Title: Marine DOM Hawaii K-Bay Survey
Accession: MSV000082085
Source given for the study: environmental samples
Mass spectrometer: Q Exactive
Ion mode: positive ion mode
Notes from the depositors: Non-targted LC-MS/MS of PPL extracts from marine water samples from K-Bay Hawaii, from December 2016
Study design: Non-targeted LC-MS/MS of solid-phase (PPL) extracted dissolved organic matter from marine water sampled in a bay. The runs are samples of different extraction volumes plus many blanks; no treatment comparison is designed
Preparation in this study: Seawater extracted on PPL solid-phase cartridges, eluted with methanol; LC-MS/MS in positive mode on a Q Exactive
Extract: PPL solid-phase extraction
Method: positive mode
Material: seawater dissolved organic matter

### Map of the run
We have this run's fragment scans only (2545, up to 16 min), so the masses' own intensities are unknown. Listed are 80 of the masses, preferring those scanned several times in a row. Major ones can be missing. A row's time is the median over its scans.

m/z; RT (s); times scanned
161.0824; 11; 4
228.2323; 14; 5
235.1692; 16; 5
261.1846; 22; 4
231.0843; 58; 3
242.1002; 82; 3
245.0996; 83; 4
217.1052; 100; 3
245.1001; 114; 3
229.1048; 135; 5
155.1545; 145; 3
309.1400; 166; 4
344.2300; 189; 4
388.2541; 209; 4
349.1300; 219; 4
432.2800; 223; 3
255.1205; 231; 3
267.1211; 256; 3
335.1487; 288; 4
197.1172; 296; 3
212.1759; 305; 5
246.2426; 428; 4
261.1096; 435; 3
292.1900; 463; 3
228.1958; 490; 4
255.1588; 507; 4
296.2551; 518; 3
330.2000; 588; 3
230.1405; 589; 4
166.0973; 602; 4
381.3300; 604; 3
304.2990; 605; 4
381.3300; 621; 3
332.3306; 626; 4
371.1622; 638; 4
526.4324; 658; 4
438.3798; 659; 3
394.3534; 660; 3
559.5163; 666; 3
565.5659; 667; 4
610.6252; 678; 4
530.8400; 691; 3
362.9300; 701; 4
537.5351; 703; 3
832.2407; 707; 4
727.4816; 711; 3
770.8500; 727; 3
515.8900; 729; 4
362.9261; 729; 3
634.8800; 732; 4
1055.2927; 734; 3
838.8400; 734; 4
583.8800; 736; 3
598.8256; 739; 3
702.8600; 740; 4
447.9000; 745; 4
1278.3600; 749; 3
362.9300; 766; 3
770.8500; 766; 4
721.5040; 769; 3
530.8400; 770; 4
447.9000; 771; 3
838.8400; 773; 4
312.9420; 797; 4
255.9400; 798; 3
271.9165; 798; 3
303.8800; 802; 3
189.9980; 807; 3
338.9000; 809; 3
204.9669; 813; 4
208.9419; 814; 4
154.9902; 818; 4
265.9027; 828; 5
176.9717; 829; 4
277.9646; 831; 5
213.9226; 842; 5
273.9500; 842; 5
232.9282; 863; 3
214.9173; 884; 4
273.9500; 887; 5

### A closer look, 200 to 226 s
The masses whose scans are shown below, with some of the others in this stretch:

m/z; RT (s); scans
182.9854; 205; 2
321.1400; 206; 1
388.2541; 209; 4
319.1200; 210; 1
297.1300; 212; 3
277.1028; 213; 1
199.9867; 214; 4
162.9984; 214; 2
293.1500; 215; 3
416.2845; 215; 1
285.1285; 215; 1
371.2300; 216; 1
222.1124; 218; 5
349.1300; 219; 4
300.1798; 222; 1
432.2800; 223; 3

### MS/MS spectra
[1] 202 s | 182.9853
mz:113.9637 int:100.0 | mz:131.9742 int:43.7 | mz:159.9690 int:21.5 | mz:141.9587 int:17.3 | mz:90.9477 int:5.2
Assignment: Reads as inorganic or metal-containing ion. This scan alone may not settle the call.

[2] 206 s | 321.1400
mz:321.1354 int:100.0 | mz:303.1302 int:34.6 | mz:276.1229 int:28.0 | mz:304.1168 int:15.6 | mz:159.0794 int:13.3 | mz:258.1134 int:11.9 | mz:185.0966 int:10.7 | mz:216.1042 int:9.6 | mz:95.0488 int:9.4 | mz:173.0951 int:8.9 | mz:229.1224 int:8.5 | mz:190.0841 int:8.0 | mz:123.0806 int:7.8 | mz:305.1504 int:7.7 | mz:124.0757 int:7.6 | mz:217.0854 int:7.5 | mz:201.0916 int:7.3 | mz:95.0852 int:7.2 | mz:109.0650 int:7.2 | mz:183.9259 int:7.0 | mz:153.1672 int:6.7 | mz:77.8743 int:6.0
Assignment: Mass differences fit H2O to 303.1302. Candidate ion formulas, none certain: C14H22N2NaO5+ 0.09.

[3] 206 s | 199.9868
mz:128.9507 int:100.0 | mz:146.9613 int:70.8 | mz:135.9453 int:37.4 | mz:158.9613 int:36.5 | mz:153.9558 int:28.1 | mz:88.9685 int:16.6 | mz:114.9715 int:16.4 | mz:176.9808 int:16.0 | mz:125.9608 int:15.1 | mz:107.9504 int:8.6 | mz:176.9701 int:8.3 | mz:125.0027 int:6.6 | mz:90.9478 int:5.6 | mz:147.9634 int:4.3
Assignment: Reads as inorganic or metal-containing ion.

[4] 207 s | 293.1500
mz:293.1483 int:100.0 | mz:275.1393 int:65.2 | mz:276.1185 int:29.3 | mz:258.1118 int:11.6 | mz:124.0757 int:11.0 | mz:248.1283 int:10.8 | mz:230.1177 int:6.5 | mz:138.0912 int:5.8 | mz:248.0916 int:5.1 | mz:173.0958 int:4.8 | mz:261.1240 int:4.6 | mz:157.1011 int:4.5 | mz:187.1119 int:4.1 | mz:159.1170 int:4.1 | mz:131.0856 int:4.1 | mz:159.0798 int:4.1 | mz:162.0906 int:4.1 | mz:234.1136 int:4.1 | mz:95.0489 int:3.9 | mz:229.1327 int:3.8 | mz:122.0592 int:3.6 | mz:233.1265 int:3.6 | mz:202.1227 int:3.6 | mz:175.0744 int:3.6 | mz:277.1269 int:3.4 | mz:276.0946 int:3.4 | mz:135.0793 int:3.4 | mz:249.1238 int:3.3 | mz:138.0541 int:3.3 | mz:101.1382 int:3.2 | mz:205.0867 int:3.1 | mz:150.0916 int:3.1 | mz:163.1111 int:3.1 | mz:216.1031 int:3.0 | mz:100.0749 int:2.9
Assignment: Ion formula C15H21N2O4+; adduct and structure open.
Assigned peaks: 293.1483: C15H21N2O4+ precursor | 275.1393: C15H19N2O3+ (H2O lost) | 261.1240: C14H17N2O3+ (CH4O lost) | 258.1118: C15H16NO3+ (H2O + NH3 lost) | 249.1238: C13H17N2O3+ (C2H4O lost) | 248.1283: C14H18NO3+ (CH3NO lost) | 248.0916: C13H14NO4+ (C2H7N lost) | 234.1136: C13H16NO3+ (C2H5NO lost) | 230.1177: C14H16NO2+ (CH5NO2 lost) | 229.1327: C14H17N2O+ (CH2O2 + H2O lost) | 216.1031: C13H14NO2+ (C2H7NO2 lost) | 205.0867: C12H13O3+ (C3H8N2O lost) | 202.1227: C13H16NO+ (C2H5NO3 lost) | 187.1119: C13H15O+ | 175.0744: C11H11O2+ | 173.0958: C12H13O+ | 163.1111: C11H15O+ | 162.0906: C10H12NO+ | 159.1170: C12H15+ | 159.0798: C11H11O+ | 157.1011: C12H13+ | 150.0916: C9H12NO+ | 138.0912: C8H12NO+ | 138.0541: C7H8NO2+ | 135.0793: C9H11O+ | 131.0856: C10H11+ | 124.0757: C7H10NO+ | 122.0592: C7H8NO+ | 100.0749: C5H10NO+ | 95.0489: C6H7O+

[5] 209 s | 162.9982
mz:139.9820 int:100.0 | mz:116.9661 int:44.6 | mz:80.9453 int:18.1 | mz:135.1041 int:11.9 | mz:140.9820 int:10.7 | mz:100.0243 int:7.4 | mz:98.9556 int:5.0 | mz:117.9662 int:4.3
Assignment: Reads as inorganic or metal-containing ion.

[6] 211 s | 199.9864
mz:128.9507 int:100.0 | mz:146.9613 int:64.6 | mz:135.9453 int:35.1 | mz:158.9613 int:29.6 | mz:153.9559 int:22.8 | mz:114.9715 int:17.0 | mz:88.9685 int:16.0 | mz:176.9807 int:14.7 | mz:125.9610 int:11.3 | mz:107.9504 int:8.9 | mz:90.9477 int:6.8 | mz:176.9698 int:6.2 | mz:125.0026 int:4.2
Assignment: Reads as inorganic or metal-containing ion.

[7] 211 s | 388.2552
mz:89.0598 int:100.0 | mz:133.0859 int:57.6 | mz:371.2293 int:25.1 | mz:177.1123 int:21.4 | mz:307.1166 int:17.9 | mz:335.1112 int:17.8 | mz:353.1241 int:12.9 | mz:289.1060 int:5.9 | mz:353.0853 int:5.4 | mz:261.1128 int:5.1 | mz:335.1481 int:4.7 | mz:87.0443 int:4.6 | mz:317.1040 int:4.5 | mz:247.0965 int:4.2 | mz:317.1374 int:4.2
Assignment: Likely Octaethylene glycol, OCCOCCOCCOCCOCCOCCOCCOCCO (C16H34O9, [M+NH4]+). Likely class: Organooxygen compounds.
Assigned peaks: 371.2293: C16H35O9+ (NH3 lost) | 177.1123: C8H17O4+ | 133.0859: C6H13O3+ | 89.0598: C4H9O2+ | 87.0443: C4H7O2+
Structure candidates for C16H34O9 [M+NH4]+, most likely first: Octaethylene glycol, OCCOCCOCCOCCOCCOCCOCCOCCO: 87% | other: 13%

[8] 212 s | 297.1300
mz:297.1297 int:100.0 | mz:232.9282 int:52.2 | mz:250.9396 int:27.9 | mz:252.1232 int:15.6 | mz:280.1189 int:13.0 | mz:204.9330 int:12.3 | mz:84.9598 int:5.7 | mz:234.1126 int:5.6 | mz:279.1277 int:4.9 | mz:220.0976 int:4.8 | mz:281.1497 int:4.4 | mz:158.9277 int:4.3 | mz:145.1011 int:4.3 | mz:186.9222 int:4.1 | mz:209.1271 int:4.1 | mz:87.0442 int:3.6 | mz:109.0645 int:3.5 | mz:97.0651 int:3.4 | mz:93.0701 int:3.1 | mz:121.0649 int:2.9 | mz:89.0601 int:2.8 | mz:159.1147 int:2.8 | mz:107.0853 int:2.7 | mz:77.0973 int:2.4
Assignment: Reads as inorganic or metal-containing ion. This scan alone may not settle the call.

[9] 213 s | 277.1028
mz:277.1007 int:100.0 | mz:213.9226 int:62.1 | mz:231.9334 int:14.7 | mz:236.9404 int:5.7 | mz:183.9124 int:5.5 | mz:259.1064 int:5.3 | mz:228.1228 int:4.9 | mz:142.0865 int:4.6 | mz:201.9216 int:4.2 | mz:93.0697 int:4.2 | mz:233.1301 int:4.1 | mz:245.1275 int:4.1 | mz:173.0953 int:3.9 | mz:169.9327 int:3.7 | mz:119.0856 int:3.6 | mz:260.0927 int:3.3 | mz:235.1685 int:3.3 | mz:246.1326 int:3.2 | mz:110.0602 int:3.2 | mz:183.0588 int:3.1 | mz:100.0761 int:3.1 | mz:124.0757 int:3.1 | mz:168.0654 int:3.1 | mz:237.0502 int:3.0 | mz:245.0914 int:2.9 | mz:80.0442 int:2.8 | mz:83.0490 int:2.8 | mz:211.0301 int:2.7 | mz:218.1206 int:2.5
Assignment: Not annotated.

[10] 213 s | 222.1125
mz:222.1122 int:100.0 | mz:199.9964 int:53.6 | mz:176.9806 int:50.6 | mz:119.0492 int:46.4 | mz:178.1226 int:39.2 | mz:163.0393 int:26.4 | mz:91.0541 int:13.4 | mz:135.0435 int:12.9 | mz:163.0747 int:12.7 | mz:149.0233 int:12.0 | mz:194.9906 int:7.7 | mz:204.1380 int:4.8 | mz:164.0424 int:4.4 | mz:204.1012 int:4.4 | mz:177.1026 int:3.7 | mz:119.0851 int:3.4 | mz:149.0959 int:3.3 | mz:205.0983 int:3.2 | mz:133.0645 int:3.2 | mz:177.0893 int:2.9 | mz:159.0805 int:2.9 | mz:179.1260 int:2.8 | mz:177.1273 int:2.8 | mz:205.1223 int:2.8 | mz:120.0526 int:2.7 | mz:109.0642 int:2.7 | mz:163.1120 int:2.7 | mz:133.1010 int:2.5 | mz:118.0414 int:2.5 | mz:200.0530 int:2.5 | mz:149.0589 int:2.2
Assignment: Ion formula probably C12H16NO3+.
Assigned peaks: 222.1122: C12H16NO3+ precursor | 204.1012: C12H14NO2+ (H2O lost) | 178.1226: C11H16NO+ (CO2 lost) | 163.1120: C11H15O+ (CHNO2 lost) | 163.0747: C10H11O2+ (C2H5NO lost) | 163.0393: C9H7O3+ (C3H9N lost) | 159.0805: C11H11O+ (CH5NO2 lost) | 149.0959: C10H13O+ (C2H3NO2 lost) | 149.0589: C9H9O2+ (C3H7NO lost) | 149.0233: C8H5O3+ (C4H11N lost) | 135.0435: C8H7O2+ (C4H9NO lost) | 133.1010: C10H13+ (C2H3NO3 lost) | 133.0645: C9H9O+ (C3H7NO2 lost) | 119.0851: C9H11+ | 119.0492: C8H7O+ | 109.0642: C7H9O+ | 91.0541: C7H7+

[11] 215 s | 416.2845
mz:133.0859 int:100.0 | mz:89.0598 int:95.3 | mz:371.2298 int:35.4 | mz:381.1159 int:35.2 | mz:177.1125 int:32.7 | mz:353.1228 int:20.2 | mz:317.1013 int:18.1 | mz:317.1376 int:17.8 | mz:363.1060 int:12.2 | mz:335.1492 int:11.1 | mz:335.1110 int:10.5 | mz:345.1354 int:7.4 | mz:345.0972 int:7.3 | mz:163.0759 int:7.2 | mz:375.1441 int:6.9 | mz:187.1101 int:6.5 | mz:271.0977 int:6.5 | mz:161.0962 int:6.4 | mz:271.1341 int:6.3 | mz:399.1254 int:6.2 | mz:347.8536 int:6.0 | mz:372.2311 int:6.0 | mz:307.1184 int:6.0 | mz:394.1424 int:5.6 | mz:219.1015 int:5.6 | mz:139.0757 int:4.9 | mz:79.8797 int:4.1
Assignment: Likely formula C18H38O9 ([M+NH4]+, ion C18H42NO9+). Likely class: Organooxygen compounds.
Assigned peaks: 371.2298: C16H35O9+ (C2H7N lost) | 219.1015: C13H15O3+ | 177.1125: C8H17O4+ | 163.0759: C10H11O2+ | 161.0962: C11H13O+ | 139.0757: C8H11O2+ | 133.0859: C6H13O3+ | 89.0598: C4H9O2+

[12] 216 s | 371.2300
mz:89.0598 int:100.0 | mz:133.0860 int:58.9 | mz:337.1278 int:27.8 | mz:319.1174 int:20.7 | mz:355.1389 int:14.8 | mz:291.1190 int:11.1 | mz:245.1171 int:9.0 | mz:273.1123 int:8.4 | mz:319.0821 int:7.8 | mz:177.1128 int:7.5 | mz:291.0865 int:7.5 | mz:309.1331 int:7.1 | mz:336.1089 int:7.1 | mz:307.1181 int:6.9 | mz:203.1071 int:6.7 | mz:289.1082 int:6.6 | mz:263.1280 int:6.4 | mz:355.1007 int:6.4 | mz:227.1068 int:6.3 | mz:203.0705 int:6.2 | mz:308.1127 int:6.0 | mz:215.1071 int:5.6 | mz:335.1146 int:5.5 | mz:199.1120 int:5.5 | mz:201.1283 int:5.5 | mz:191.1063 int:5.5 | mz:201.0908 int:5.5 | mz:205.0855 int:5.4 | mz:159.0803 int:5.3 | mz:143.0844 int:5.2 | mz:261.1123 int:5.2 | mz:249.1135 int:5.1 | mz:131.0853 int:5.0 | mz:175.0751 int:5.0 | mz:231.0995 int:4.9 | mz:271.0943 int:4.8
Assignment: Ion formula probably C16H35O9+. This ion alone may not settle the call.
Assigned peaks: 203.1071: C13H15O2+ | 201.1283: C14H17O+ | 201.0908: C13H13O2+ | 199.1120: C14H15O+ | 191.1063: C12H15O2+ | 177.1128: C8H17O4+ | 175.0751: C11H11O2+ | 159.0803: C11H11O+ | 143.0844: C11H11+ | 133.0860: C6H13O3+ | 131.0853: C10H11+ | 89.0598: C4H9O2+

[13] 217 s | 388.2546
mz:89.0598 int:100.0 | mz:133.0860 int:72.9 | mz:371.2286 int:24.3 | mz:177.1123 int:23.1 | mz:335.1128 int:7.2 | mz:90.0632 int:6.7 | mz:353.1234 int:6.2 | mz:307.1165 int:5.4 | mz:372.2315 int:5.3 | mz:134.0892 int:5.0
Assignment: Likely Octaethylene glycol, OCCOCCOCCOCCOCCOCCOCCOCCO (C16H34O9, [M+NH4]+). Likely class: Organooxygen compounds.
Assigned peaks: 371.2286: C16H35O9+ (NH3 lost) | 177.1123: C8H17O4+ | 133.0860: C6H13O3+ | 89.0598: C4H9O2+
Structure candidates for C16H34O9 [M+NH4]+, most likely first: Octaethylene glycol, OCCOCCOCCOCCOCCOCCOCCOCCO: 88% | other: 12%

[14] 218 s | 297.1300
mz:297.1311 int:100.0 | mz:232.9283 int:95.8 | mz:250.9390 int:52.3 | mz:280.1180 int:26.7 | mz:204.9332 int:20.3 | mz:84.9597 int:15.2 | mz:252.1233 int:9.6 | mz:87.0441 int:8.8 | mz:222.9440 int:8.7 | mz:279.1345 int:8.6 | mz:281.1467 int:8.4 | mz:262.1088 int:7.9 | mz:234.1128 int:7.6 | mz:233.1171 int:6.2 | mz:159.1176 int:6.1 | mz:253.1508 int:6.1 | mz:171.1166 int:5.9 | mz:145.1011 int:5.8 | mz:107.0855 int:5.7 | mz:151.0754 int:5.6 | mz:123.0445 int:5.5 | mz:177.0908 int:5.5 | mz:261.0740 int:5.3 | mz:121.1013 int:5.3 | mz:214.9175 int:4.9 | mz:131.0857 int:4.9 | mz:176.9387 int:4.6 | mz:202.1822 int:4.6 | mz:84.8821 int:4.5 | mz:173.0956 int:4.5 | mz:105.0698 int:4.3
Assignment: No annotation.

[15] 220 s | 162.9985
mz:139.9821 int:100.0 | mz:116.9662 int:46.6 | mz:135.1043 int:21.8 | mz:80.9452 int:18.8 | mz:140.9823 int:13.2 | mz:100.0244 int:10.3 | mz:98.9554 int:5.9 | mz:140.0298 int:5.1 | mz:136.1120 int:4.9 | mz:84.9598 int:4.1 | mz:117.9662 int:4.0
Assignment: Reads as inorganic or metal-containing ion.

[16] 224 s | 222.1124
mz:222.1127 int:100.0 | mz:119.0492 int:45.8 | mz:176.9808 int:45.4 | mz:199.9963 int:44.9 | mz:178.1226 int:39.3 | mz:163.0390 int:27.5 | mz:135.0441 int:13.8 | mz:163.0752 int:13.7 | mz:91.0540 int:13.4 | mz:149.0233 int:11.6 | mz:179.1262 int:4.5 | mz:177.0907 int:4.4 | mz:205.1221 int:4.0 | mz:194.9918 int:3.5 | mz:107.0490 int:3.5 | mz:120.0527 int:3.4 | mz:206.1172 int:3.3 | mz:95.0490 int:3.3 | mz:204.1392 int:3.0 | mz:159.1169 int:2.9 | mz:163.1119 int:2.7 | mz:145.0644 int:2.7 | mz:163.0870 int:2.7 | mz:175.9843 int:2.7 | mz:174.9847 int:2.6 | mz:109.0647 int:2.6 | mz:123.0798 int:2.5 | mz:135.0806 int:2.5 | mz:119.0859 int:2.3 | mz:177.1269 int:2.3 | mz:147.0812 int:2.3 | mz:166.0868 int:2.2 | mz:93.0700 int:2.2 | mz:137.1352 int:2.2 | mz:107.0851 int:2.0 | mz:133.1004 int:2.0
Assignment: Ion formula probably C12H16NO3+.
Assigned peaks: 222.1127: C12H16NO3+ precursor | 178.1226: C11H16NO+ (CO2 lost) | 177.0907: C11H13O2+ (CH3NO lost) | 166.0868: C9H12NO2+ (C3H4O lost) | 163.1119: C11H15O+ (CHNO2 lost) | 163.0752: C10H11O2+ (C2H5NO lost) | 163.0390: C9H7O3+ (C3H9N lost) | 149.0233: C8H5O3+ (C4H11N lost) | 147.0812: C10H11O+ (C2H5NO2 lost) | 145.0644: C10H9O+ (C2H7NO2 lost) | 135.0806: C9H11O+ (C3H5NO2 lost) | 135.0441: C8H7O2+ (C4H9NO lost) | 133.1004: C10H13+ (C2H3NO3 lost) | 123.0798: C8H11O+ (C4H5NO2 lost) | 119.0859: C9H11+ | 119.0492: C8H7O+ | 109.0647: C7H9O+ | 107.0851: C8H11+ | 107.0490: C7H7O+ | 95.0490: C6H7O+ | 93.0700: C7H9+ | 91.0540: C7H7+

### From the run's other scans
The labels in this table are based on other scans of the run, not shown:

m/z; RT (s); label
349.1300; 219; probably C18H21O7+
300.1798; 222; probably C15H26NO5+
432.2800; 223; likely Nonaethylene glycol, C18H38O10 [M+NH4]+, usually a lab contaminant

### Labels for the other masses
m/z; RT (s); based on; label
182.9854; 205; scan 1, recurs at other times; probably an inorganic or metal-containing ion (perhaps background, or a peak's tail)
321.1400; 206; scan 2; unknown
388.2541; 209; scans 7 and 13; likely Octaethylene glycol, C16H34O9 [M+NH4]+, usually a lab contaminant
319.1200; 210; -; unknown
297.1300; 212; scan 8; probably an inorganic or metal-containing ion
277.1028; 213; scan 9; unknown
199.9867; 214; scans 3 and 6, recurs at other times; probably an inorganic or metal-containing ion (perhaps background, or a peak's tail)
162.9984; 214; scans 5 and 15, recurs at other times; probably an inorganic or metal-containing ion (perhaps background, or a peak's tail)
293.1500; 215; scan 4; C15H21N2O4+
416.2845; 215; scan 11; probably C18H38O9 [M+NH4]+
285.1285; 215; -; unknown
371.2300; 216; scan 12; tentatively C16H35O9+
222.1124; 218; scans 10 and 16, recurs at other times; tentatively C12H16NO3+ (perhaps background, or a peak's tail)